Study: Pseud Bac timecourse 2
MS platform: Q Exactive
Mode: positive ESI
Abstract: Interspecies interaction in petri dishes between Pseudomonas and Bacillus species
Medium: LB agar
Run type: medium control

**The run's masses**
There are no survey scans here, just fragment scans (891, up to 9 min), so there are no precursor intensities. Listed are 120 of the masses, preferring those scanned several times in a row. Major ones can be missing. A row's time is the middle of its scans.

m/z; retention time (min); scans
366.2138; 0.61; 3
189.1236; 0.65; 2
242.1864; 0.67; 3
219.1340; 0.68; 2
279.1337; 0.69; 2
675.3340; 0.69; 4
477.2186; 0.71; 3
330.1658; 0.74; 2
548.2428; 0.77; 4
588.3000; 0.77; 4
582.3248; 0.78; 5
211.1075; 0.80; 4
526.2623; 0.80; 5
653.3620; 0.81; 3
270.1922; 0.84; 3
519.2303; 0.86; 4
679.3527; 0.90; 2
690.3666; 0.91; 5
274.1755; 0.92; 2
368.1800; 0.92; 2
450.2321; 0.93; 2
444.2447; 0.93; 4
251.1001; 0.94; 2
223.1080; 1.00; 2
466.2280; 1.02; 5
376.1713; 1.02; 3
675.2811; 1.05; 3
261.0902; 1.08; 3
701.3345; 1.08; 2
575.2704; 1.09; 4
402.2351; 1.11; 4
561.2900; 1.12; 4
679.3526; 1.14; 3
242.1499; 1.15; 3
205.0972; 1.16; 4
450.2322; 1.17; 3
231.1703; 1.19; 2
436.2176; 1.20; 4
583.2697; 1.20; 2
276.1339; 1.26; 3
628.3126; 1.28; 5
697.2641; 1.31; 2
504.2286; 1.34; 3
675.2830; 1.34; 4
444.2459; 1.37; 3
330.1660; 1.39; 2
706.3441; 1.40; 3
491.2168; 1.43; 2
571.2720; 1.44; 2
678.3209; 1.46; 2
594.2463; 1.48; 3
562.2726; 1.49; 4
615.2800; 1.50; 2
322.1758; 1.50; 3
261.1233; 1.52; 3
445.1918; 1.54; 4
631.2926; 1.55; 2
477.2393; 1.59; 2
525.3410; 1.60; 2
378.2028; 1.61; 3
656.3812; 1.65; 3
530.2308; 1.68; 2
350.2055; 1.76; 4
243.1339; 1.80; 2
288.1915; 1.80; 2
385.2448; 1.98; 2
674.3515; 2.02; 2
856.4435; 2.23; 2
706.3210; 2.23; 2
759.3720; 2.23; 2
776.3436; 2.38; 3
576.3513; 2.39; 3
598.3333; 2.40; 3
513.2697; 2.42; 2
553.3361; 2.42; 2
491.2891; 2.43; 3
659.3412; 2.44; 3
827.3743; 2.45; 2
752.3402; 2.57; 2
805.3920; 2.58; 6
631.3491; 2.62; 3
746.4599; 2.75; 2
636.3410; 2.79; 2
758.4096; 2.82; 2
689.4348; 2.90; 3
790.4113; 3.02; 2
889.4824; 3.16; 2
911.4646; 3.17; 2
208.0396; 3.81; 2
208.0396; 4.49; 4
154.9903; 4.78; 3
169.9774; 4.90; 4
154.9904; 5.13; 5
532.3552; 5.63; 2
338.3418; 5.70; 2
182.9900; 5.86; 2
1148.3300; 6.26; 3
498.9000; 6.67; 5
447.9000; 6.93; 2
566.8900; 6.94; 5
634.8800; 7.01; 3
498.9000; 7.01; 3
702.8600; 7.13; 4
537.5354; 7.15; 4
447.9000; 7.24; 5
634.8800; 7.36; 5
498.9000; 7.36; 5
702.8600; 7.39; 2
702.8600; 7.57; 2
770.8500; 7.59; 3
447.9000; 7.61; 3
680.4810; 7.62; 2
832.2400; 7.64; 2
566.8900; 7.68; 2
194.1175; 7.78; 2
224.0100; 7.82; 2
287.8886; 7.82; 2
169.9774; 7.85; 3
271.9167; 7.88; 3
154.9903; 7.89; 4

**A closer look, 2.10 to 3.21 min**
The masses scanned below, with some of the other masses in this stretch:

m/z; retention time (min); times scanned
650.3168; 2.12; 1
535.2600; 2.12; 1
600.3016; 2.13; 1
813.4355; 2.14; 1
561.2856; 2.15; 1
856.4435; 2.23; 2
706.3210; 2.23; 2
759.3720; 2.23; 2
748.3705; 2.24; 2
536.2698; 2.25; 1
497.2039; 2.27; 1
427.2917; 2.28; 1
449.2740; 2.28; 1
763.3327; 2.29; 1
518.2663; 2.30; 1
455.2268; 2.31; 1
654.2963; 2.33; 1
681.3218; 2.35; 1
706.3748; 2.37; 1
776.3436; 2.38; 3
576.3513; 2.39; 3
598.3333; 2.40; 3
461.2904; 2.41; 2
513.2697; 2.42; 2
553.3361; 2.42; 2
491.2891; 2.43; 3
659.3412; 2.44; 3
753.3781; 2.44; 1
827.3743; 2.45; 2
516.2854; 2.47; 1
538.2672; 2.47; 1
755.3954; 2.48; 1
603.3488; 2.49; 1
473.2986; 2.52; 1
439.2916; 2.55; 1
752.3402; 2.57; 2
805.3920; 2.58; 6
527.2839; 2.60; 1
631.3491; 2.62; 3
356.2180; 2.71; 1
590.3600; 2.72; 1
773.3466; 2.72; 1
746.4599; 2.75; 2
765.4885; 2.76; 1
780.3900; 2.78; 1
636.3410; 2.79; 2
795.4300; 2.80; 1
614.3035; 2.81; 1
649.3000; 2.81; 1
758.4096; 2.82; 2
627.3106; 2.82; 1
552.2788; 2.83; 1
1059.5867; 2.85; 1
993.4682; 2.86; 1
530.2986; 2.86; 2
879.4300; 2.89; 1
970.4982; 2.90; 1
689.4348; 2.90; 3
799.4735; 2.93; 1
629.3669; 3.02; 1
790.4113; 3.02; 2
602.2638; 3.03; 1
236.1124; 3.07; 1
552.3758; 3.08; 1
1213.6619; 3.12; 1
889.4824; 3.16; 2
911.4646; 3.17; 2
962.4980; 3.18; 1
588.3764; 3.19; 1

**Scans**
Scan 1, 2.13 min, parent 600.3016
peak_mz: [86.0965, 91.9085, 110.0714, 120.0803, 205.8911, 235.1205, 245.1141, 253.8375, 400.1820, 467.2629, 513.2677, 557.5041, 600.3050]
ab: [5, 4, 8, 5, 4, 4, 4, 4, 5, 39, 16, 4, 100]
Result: Low-mass fragments fit 120.0803 C8H10N+, 86.0965 C5H12N+. No formula scored well. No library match.

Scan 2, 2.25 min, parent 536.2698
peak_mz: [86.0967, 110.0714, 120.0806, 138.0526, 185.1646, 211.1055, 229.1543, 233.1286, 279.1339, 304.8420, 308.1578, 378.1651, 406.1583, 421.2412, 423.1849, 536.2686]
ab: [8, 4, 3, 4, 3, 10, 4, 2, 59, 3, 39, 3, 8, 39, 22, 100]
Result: C23H39N5NaO8+; most likely C23H39N5O8 as [M+Na]+. No structure assigned. Confidence 0.93.
Assigned peaks: 536.2686: precursor; 423.1849: C17H28N4NaO7+; 421.2412: C19H34N4NaO5+; 406.1583: C17H25N3NaO7+; 279.1339: C14H19N2O4+; 233.1286: C13H17N2O2+; 229.1543: C11H21N2O3+; 211.1055: C8H16N2NaO3+; 185.1646: C10H21N2O+; 138.0526: C5H9NNaO2+; 120.0806: C8H10N+; 110.0714: C5H8N3+; 86.0967: C5H12N+

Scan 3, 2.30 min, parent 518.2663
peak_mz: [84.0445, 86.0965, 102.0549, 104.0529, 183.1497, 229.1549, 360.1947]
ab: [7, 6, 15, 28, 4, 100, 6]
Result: C22H40N5O7S+; most likely C22H39N5O7S as [M+H]+. No structure assigned. Confidence 0.97.
Assigned peaks: 360.1947: C16H30N3O4S+; 229.1549: C11H21N2O3+; 183.1497: C10H19N2O+; 104.0529: C4H10NS+; 102.0549: C4H8NO2+; 86.0965: C5H12N+; 84.0445: C4H6NO+

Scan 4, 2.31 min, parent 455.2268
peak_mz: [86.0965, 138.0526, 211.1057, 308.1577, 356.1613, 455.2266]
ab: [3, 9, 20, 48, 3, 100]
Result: C22H32N4NaO5+; most likely C22H32N4O5 as [M+Na]+. No structure assigned. Confidence 0.98.
Assigned peaks: 455.2266: precursor; 356.1613: C19H22N3O4+; 308.1577: C13H23N3NaO4+; 211.1057: C8H16N2NaO3+; 138.0526: C5H9NNaO2+; 86.0965: C5H12N+
Ranked candidates for C22H32N4O5 [M+Na]+: CC(NC(=O)C(N)C(C)C)C(=O)N1CCCC1C(=O)NC(Cc1ccccc1)C(=O)O (in silico), p=0.21; none of these, p=0.79

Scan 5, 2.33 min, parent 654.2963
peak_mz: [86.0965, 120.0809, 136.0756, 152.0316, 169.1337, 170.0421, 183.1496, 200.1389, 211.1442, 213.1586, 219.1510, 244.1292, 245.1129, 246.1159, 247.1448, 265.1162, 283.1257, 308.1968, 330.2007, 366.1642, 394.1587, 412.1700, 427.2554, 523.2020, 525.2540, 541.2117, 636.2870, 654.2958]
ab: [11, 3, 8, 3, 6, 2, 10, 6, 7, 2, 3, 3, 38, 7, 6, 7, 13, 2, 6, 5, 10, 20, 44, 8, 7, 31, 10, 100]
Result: C27H45N5NaO12+; most likely C27H45N5O12 as [M+Na]+. No structure assigned. Another ion of the same compound would help confirm this. Confidence 0.91.
Assigned peaks: 654.2958: precursor; 636.2870: C27H43N5NaO11+ (H2O lost); 525.2540: C22H38N4NaO9+; 523.2020: C21H32N4NaO10+; 308.1968: C16H26N3O3+; 265.1162: C11H18N2NaO4+; 245.1129: C10H17N2O5+; 244.1292: C10H18N3O4+; 211.1442: C11H19N2O2+; 200.1389: C9H18N3O2+; 183.1496: C10H19N2O+; 170.0421: C5H9NNaO4+; 169.1337: C9H17N2O+; 152.0316: C5H7NNaO3+; 136.0756: C8H10NO+; 120.0809: C8H10N+; 86.0965: C5H12N+

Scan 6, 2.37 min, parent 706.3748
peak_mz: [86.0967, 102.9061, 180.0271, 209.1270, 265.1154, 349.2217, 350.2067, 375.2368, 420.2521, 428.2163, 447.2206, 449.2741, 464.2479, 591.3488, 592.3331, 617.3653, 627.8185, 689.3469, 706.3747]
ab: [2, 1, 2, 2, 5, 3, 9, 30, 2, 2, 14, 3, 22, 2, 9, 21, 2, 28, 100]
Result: C31H53N7NaO10+; most likely C31H53N7O10 as [M+Na]+. No structure assigned. Confidence 0.99.
Assigned peaks: 706.3747: precursor; 689.3469: C31H50N6NaO10+ (NH3 lost); 86.0967: C5H12N+

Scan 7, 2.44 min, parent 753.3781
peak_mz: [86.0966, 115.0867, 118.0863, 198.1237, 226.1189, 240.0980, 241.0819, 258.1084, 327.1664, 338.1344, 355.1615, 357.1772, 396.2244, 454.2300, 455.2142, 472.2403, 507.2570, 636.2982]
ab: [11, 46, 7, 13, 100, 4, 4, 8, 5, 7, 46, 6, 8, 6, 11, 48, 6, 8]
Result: C33H53N8O12+; most likely C33H52N8O12 as [M+H]+. No structure assigned. Confidence 0.88.
Assigned peaks: 636.2982: C28H42N7O10+; 258.1084: C10H16N3O5+; 241.0819: C10H13N2O5+; 226.1189: C10H16N3O3+; 198.1237: C9H16N3O2+; 118.0863: C5H12NO2+; 115.0867: C5H11N2O+; 86.0966: C5H12N+

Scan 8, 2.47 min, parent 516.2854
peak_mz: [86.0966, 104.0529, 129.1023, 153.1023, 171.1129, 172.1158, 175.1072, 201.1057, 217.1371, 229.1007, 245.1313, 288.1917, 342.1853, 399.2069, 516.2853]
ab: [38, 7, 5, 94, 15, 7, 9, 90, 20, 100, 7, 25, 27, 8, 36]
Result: C23H42N5O6S+; most likely C23H41N5O6S as [M+H]+. No structure assigned. Confidence 1.00. Class: Polypeptides.
Assigned peaks: 516.2853: precursor; 399.2069: C18H31N4O4S+; 342.1853: C16H28N3O3S+; 288.1917: C13H26N3O4+; 217.1371: C10H21N2OS+; 201.1057: C9H17N2OS+; 175.1072: C7H15N2O3+; 171.1129: C8H15N2O2+; 153.1023: C8H13N2O+; 129.1023: C6H13N2O+; 104.0529: C4H10NS+; 86.0966: C5H12N+
Ranked candidates for C23H41N5O6S [M+H]+: CSCCC(NC(=O)C1CCCN1)C(=O)NC(CC(C)C)C(=O)NCC(=O)NC(C(=O)O)C(C)C (in silico), p=0.16; none of these, p=0.84

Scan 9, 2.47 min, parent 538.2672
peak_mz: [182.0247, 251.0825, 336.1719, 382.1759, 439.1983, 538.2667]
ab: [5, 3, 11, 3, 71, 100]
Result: Elutes with scan 8, and together they fit one molecule, C23H41N5O6S, as [M+H]+ there and [M+Na]+ here. So this ion is probably C23H41N5NaO6S+.
Assigned peaks: 538.2667: precursor; 439.1983: C18H32N4NaO5S+ (C5H9NO lost)

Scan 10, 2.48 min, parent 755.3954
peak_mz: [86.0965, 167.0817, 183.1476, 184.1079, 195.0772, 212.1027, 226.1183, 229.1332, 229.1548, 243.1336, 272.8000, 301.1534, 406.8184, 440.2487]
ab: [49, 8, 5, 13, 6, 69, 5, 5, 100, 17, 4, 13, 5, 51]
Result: C33H55N8O12+; most likely C33H54N8O12 as [M+H]+. No structure assigned. This scan alone may not settle the call. Confidence 0.84.
Assigned peaks: 243.1336: C11H19N2O4+; 229.1548: C11H21N2O3+; 229.1332: C14H17N2O+; 226.1183: C10H16N3O3+; 212.1027: C9H14N3O3+; 195.0772: C9H11N2O3+; 184.1079: C8H14N3O2+; 167.0817: C8H11N2O2+; 86.0965: C5H12N+

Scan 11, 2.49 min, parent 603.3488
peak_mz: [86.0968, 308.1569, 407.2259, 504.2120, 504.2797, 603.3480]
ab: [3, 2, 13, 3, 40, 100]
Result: C28H48N6NaO7+; most likely C28H48N6O7 as [M+Na]+. No structure assigned. Confidence 0.96. Class: Polypeptides.
Assigned peaks: 603.3480: precursor; 86.0968: C5H12N+

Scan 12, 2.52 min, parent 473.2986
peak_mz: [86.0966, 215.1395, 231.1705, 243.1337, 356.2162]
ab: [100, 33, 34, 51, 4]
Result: C22H41N4O7+; most likely C22H40N4O7 as [M+H]+. No structure assigned. Confidence 1.00.
Assigned peaks: 356.2162: C17H30N3O5+; 243.1337: C11H19N2O4+; 231.1705: C11H23N2O3+; 215.1395: C10H19N2O3+; 86.0966: C5H12N+

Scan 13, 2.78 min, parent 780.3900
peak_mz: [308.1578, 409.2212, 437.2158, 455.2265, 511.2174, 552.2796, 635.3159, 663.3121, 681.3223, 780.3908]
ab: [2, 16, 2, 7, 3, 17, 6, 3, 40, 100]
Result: C37H55N7NaO10+; most likely C37H55N7O10 as [M+Na]+. No structure assigned. Confidence 0.99.
Ranked candidates for C37H55N7O10 [M+Na]+: CC(NC(=O)C(N)C(C)C)C(=O)N1CCCC1C(=O)NC(Cc1ccccc1)C(=O)N1CCCC1C(=O)NC(CCC(=O)O)C(=O)NC(C(=O)O)C(C)C (in silico), p=0.21; none of these, p=0.79

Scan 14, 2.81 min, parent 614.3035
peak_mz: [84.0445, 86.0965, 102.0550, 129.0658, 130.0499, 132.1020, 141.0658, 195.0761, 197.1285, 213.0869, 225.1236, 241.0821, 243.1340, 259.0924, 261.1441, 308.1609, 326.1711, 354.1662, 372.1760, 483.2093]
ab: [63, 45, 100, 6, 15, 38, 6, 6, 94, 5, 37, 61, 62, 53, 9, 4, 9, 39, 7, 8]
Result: C27H44N5O11+; most likely C27H43N5O11 as [M+H]+. No structure assigned. Confidence 0.96.
Assigned peaks: 483.2093: C21H31N4O9+; 372.1760: C16H26N3O7+; 354.1662: C16H24N3O6+; 326.1711: C15H24N3O5+; 308.1609: C15H22N3O4+; 261.1441: C11H21N2O5+; 259.0924: C10H15N2O6+; 243.1340: C11H19N2O4+; 241.0821: C10H13N2O5+; 225.1236: C11H17N2O3+; 213.0869: C9H13N2O4+; 197.1285: C10H17N2O2+; 195.0761: C9H11N2O3+; 141.0658: C6H9N2O2+; 132.1020: C6H14NO2+; 130.0499: C5H8NO3+; 129.0658: C5H9N2O2+; 102.0550: C4H8NO2+; 86.0965: C5H12N+; 84.0445: C4H6NO+
Ranked candidates for C27H43N5O11 [M+H]+: CC(C)CC(NC(=O)C(CCC(=O)O)NC(=O)C(CCC(=O)O)NC(=O)C(CC(C)C)NC(=O)C1CCC(=O)N1)C(=O)O (in silico), p=0.11; CCC(C)C(NC(=O)C(CCC(=O)O)NC(=O)C(CCC(=O)O)NC(=O)C(NC(=O)C1CCC(=O)N1)C(C)CC)C(=O)O (in silico), p=0.05; none of these, p=0.84

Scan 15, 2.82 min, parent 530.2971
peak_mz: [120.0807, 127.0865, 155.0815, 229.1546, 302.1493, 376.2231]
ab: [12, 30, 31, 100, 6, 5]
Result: C27H40N5O6+; most likely C27H39N5O6 as [M+H]+. No structure assigned. Confidence 0.98.
Assigned peaks: 376.2231: C20H30N3O4+; 302.1493: C16H20N3O3+; 229.1546: C11H21N2O3+; 155.0815: C7H11N2O2+; 127.0865: C6H11N2O+; 120.0807: C8H10N+
Ranked candidates for C27H39N5O6 [M+H]+: CCC(C)C(NC(=O)C1CCCN1C(=O)C(Cc1ccccc1)NC(=O)C1CCCN1C(=O)CN)C(=O)O, p=0.49; CC(C)CC(NC(=O)C1CCCN1C(=O)C(Cc1ccccc1)NC(=O)C1CCCN1C(=O)CN)C(=O)O, p=0.21; none of these, p=0.30

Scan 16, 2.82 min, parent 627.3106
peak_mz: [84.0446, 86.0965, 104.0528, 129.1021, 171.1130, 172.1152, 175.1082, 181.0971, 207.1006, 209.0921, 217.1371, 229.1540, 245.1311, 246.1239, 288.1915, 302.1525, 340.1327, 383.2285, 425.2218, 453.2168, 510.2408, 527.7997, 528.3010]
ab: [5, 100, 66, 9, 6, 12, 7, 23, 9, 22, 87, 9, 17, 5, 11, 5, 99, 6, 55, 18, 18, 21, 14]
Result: Low-mass fragments fit 171.1130 C8H15N2O2+, 86.0965 C5H12N+. Possible markers: 86.0965 (leucine or isoleucine immonium). No formula scored well. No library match.

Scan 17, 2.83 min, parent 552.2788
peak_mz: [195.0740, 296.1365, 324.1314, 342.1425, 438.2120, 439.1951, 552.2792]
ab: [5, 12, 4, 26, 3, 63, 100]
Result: Appears at about the same time as scan 15, and together they fit one molecule, C27H39N5O6, as [M+H]+ there and [M+Na]+ here. [M+Na]+ of C27H39N5O6; a weak lead is CC(C)CC(NC(=O)C1CCCN1C(=O)C(Cc1ccccc1)NC(=O)C1CCCN1C(=O)CN)C(=O)O or something close to it. Confidence 0.52.
Assigned peaks: 552.2792: precursor; 439.1951: C21H28N4NaO5+; 195.0740: C7H12N2NaO3+

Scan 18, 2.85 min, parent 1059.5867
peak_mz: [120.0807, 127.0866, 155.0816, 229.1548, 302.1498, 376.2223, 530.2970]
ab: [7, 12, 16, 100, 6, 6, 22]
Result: Comes out with scan 17, and the two masses fit one molecule, C27H39N5O6, as [M+Na]+ there and [2M+H]+ here. The ion is then C54H79N10O12+.
Assigned peaks: 302.1498: C16H20N3O3+; 229.1548: C11H21N2O3+; 155.0816: C7H11N2O2+; 127.0866: C6H11N2O+; 120.0807: C8H10N+

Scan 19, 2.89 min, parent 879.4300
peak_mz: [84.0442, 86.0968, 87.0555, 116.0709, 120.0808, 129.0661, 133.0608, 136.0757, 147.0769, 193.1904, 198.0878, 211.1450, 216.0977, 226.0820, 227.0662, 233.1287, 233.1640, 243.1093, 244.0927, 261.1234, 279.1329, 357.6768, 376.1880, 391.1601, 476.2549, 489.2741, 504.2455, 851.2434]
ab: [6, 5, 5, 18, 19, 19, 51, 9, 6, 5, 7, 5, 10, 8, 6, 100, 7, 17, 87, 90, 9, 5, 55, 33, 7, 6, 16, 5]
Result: C43H59N8O12+; most likely C43H58N8O12 as [M+H]+. No structure assigned. Confidence 0.96.
Assigned peaks: 261.1234: C14H17N2O3+; 244.0927: C9H14N3O5+; 233.1640: C14H21N2O+; 233.1287: C13H17N2O2+; 227.0662: C9H11N2O5+; 226.0820: C9H12N3O4+; 216.0977: C8H14N3O4+; 211.1450: C11H19N2O2+; 198.0878: C8H12N3O3+; 147.0769: C5H11N2O3+; 136.0757: C8H10NO+; 133.0608: C4H9N2O3+; 129.0661: C5H9N2O2+; 120.0808: C8H10N+; 116.0709: C5H10NO2+; 87.0555: C3H7N2O+; 86.0968: C5H12N+; 84.0442: C4H6NO+

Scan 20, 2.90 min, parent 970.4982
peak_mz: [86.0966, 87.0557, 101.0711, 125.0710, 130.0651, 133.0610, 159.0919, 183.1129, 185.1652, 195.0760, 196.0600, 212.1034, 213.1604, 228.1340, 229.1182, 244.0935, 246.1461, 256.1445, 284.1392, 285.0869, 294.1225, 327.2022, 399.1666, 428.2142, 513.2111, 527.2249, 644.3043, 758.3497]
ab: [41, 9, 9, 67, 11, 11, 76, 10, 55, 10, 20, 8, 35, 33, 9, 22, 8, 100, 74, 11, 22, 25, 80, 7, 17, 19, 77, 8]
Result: C45H68N11O13+; most likely C45H67N11O13 as [M+H]+. No structure assigned. Confidence 0.92.
Assigned peaks: 284.1392: C16H18N3O2+; 256.1445: C15H18N3O+; 229.1182: C10H17N2O4+; 228.1340: C10H18N3O3+; 213.1604: C11H21N2O2+; 212.1034: C9H14N3O3+; 196.0600: C9H10NO4+; 195.0760: C9H11N2O3+; 185.1652: C10H21N2O+; 183.1129: C9H15N2O2+; 159.0919: C10H11N2+; 133.0610: C4H9N2O3+; 130.0651: C9H8N+; 125.0710: C6H9N2O+; 101.0711: C4H9N2O+; 87.0557: C3H7N2O+; 86.0966: C5H12N+

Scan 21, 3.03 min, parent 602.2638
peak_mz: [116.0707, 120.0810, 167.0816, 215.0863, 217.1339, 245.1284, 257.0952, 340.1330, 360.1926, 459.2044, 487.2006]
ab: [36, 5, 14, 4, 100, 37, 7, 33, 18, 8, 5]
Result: C29H40N5O7S+; most likely C29H39N5O7S as [M+H]+. No structure assigned. Confidence 1.00.
Assigned peaks: 487.2006: C24H31N4O5S+; 340.1330: C15H22N3O4S+; 245.1284: C14H17N2O2+; 217.1339: C13H17N2O+; 167.0816: C8H11N2O2+; 120.0810: C8H10N+; 116.0707: C5H10NO2+
Ranked candidates for C29H39N5O7S [M+H]+: CSCCC(NC(=O)C1CCC(=O)N1)C(=O)N1CCCC1C(=O)NC(Cc1ccccc1)C(=O)N1CCCC1C(=O)O (in silico), p=0.22; none of these, p=0.78

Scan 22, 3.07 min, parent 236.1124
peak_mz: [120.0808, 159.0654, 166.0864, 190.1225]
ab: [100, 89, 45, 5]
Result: Composition C9H18NO6+; not identified further. Confidence 0.98.
Assigned peaks: 159.0654: C7H11O4+ (C2H7NO2 lost)

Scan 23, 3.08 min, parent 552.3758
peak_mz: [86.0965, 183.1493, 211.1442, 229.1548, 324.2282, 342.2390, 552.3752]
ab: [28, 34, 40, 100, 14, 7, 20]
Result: C28H50N5O6+; most likely C28H49N5O6 as [M+H]+. No structure assigned. Confidence 1.00.
Assigned peaks: 552.3752: precursor; 342.2390: C17H32N3O4+; 324.2282: C17H30N3O3+; 229.1548: C11H21N2O3+; 211.1442: C11H19N2O2+; 183.1493: C10H19N2O+; 86.0965: C5H12N+
Ranked candidates for C28H49N5O6 [M+H]+: CC(C)CC(N)C(=O)N1CCCC1C(=O)NC(CC(C)C)C(=O)N1CCCC1C(=O)NC(CC(C)C)C(=O)O, p=0.33; CCC(C)C(N)C(=O)N1CCCC1C(=O)NC(C(=O)N1CCCC1C(=O)NC(C(=O)O)C(C)CC)C(C)CC (in silico), p=0.10; none of these, p=0.57

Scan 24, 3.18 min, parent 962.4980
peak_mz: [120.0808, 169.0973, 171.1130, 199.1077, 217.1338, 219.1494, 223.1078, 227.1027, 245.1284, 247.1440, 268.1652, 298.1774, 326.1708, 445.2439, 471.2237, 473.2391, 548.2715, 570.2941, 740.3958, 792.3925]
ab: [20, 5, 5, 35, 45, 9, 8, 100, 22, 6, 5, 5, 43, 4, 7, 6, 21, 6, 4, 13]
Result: C48H68N9O12+; most likely C48H67N9O12 as [M+H]+. No structure assigned. Confidence 0.93.
Assigned peaks: 268.1652: C13H22N3O3+; 247.1440: C14H19N2O2+; 245.1284: C14H17N2O2+; 227.1027: C10H15N2O4+; 223.1078: C11H15N2O3+; 219.1494: C13H19N2O+; 217.1338: C13H17N2O+; 199.1077: C9H15N2O3+; 171.1130: C8H15N2O2+; 169.0973: C8H13N2O2+; 120.0808: C8H10N+
Ranked candidates for C48H67N9O12 [M+H]+: CC(NC(=O)C(N)C(C)C)C(=O)N1CCCC1C(=O)NC(Cc1ccccc1)C(=O)N1CCCC1C(=O)NC(CCC(=O)O)C(=O)NC(C(=O)NC(Cc1ccccc1)C(=O)NCC(=O)O)C(C)C (in silico), p=0.11; none of these, p=0.89

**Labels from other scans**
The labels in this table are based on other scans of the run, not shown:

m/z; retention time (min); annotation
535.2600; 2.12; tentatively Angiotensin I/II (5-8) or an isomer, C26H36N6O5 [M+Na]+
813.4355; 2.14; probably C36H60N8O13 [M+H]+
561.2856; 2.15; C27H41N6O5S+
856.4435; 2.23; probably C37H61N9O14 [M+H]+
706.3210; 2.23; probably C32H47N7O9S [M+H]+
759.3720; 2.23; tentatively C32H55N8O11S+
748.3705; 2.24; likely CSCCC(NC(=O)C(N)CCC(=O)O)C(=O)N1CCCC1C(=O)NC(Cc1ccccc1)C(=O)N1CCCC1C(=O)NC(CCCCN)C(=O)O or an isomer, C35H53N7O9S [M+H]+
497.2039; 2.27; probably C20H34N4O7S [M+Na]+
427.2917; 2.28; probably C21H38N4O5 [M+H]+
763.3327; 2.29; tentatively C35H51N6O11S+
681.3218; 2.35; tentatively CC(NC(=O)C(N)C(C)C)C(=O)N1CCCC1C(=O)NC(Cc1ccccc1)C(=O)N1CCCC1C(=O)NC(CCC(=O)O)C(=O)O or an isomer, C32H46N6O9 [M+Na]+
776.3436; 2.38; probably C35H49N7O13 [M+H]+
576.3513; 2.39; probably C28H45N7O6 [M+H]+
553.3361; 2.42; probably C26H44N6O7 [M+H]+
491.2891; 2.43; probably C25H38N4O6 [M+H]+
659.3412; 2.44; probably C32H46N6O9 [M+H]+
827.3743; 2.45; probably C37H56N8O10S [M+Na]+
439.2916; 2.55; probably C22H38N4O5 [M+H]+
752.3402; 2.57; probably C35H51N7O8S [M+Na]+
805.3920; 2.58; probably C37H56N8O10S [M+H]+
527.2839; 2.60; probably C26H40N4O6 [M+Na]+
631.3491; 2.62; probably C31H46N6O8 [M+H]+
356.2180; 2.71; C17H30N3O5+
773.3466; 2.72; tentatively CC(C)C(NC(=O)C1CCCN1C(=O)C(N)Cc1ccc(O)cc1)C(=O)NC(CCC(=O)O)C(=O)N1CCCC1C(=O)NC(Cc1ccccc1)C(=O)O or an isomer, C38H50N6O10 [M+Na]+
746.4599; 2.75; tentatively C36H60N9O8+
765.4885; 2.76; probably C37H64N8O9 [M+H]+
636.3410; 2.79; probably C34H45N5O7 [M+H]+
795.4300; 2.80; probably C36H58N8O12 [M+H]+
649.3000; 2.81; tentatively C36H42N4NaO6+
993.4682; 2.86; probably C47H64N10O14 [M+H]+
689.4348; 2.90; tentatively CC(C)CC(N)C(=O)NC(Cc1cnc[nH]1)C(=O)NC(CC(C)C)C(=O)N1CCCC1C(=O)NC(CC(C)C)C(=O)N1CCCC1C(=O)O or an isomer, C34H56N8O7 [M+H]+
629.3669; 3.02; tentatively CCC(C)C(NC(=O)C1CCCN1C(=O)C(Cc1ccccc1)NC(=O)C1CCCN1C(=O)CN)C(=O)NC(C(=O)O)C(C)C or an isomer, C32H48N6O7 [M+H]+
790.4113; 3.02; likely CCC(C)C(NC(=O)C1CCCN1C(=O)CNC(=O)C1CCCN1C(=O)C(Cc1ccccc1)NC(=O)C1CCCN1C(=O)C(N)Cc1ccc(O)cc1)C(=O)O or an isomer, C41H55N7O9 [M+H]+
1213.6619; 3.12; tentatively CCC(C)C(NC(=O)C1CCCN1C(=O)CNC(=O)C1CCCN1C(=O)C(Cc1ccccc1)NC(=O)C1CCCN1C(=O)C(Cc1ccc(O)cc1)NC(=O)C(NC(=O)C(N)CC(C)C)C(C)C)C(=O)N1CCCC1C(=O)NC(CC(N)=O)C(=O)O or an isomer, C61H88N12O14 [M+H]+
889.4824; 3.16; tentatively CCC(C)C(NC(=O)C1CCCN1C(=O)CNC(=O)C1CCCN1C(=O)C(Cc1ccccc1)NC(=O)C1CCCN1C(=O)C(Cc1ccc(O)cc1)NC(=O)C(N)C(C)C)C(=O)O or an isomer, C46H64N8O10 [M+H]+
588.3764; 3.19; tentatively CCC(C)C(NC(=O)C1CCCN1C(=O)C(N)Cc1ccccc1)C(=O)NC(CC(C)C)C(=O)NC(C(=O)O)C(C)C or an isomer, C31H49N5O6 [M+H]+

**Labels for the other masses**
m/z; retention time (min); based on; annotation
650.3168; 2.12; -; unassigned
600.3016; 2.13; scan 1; unassigned
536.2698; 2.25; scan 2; probably C23H39N5O8 [M+Na]+
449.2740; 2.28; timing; probably [M+Na]+ of the molecule that gives 427.2917 (C21H38N4O5)
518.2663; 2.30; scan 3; probably C22H39N5O7S [M+H]+
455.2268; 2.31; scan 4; probably C22H32N4O5 [M+Na]+
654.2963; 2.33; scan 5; probably C27H45N5O12 [M+Na]+
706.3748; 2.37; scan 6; probably C31H53N7O10 [M+Na]+
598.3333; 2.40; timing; probably [M+Na]+ of the molecule that gives 576.3513 (C28H45N7O6)
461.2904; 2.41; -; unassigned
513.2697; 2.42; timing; probably [M+Na]+ of the molecule that gives 491.2891 (C25H38N4O6)
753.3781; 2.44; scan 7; probably C33H52N8O12 [M+H]+
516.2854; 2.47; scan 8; probably C23H41N5O6S [M+H]+
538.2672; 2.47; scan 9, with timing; probably [M+Na]+ of the molecule that gives 516.2854 (C23H41N5O6S)
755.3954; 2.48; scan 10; probably C33H54N8O12 [M+H]+
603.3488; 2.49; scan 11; probably C28H48N6O7 [M+Na]+
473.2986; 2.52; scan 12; probably C22H40N4O7 [M+H]+
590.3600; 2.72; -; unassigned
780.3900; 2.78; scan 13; probably C37H55N7O10 [M+Na]+
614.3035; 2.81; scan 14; probably C27H43N5O11 [M+H]+
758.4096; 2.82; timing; probably [M+H]+ of the molecule that gives 780.3900 (C37H55N7O10)
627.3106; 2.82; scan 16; unassigned
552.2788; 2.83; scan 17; tentatively CC(C)CC(NC(=O)C1CCCN1C(=O)C(Cc1ccccc1)NC(=O)C1CCCN1C(=O)CN)C(=O)O or an isomer, C27H39N5O6 [M+Na]+
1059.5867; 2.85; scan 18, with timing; probably [2M+H]+ of the molecule that gives 552.2788 (C27H39N5O6)
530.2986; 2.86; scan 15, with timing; probably [M+H]+ of the molecule that gives 552.2788 (C27H39N5O6)
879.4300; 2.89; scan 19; probably C43H58N8O12 [M+H]+
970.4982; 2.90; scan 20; probably C45H67N11O13 [M+H]+
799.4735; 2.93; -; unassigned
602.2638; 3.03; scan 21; probably C29H39N5O7S [M+H]+
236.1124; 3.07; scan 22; C9H18NO6+
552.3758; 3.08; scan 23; probably C28H49N5O6 [M+H]+
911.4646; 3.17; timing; probably [M+Na]+ of the molecule that gives 889.4824 (C46H64N8O10)
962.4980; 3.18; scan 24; probably C48H67N9O12 [M+H]+

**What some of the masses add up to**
- At 2.28 min, 2 masses probably come from one molecule, C21H38N4O5: 427.2917 [M+H]+ and 449.2740 [M+Na]+.
- At 2.39 min, 2 masses probably come from one molecule, C28H45N7O6: 576.3513 [M+H]+ and 598.3333 [M+Na]+.
- At 2.43 min, 2 masses probably come from one molecule, C25H38N4O6: 491.2891 [M+H]+ and 513.2697 [M+Na]+.
- At 2.47 min, 2 masses probably come from one molecule, C23H41N5O6S: 516.2854 [M+H]+ and 538.2672 [M+Na]+.
- At 2.78 min, 2 masses probably come from one molecule, C37H55N7O10: 780.3900 [M+Na]+ and 758.4096 [M+H]+.
- At 2.83 min, 3 masses probably come from one molecule, tentatively CC(C)CC(NC(=O)C1CCCN1C(=O)C(Cc1ccccc1)NC(=O)C1CCCN1C(=O)CN)C(=O)O or an isomer (C27H39N5O6): 552.2788 [M+Na]+, 530.2986 [M+H]+ and 1059.5867 [2M+H]+.
- At 3.16 min, 2 masses probably come from one molecule, tentatively CCC(C)C(NC(=O)C1CCCN1C(=O)CNC(=O)C1CCCN1C(=O)C(Cc1ccccc1)NC(=O)C1CCCN1C(=O)C(Cc1ccc(O)cc1)NC(=O)C(N)C(C)C)C(=O)O or an isomer (C46H64N8O10): 889.4824 [M+H]+ and 911.4646 [M+Na]+.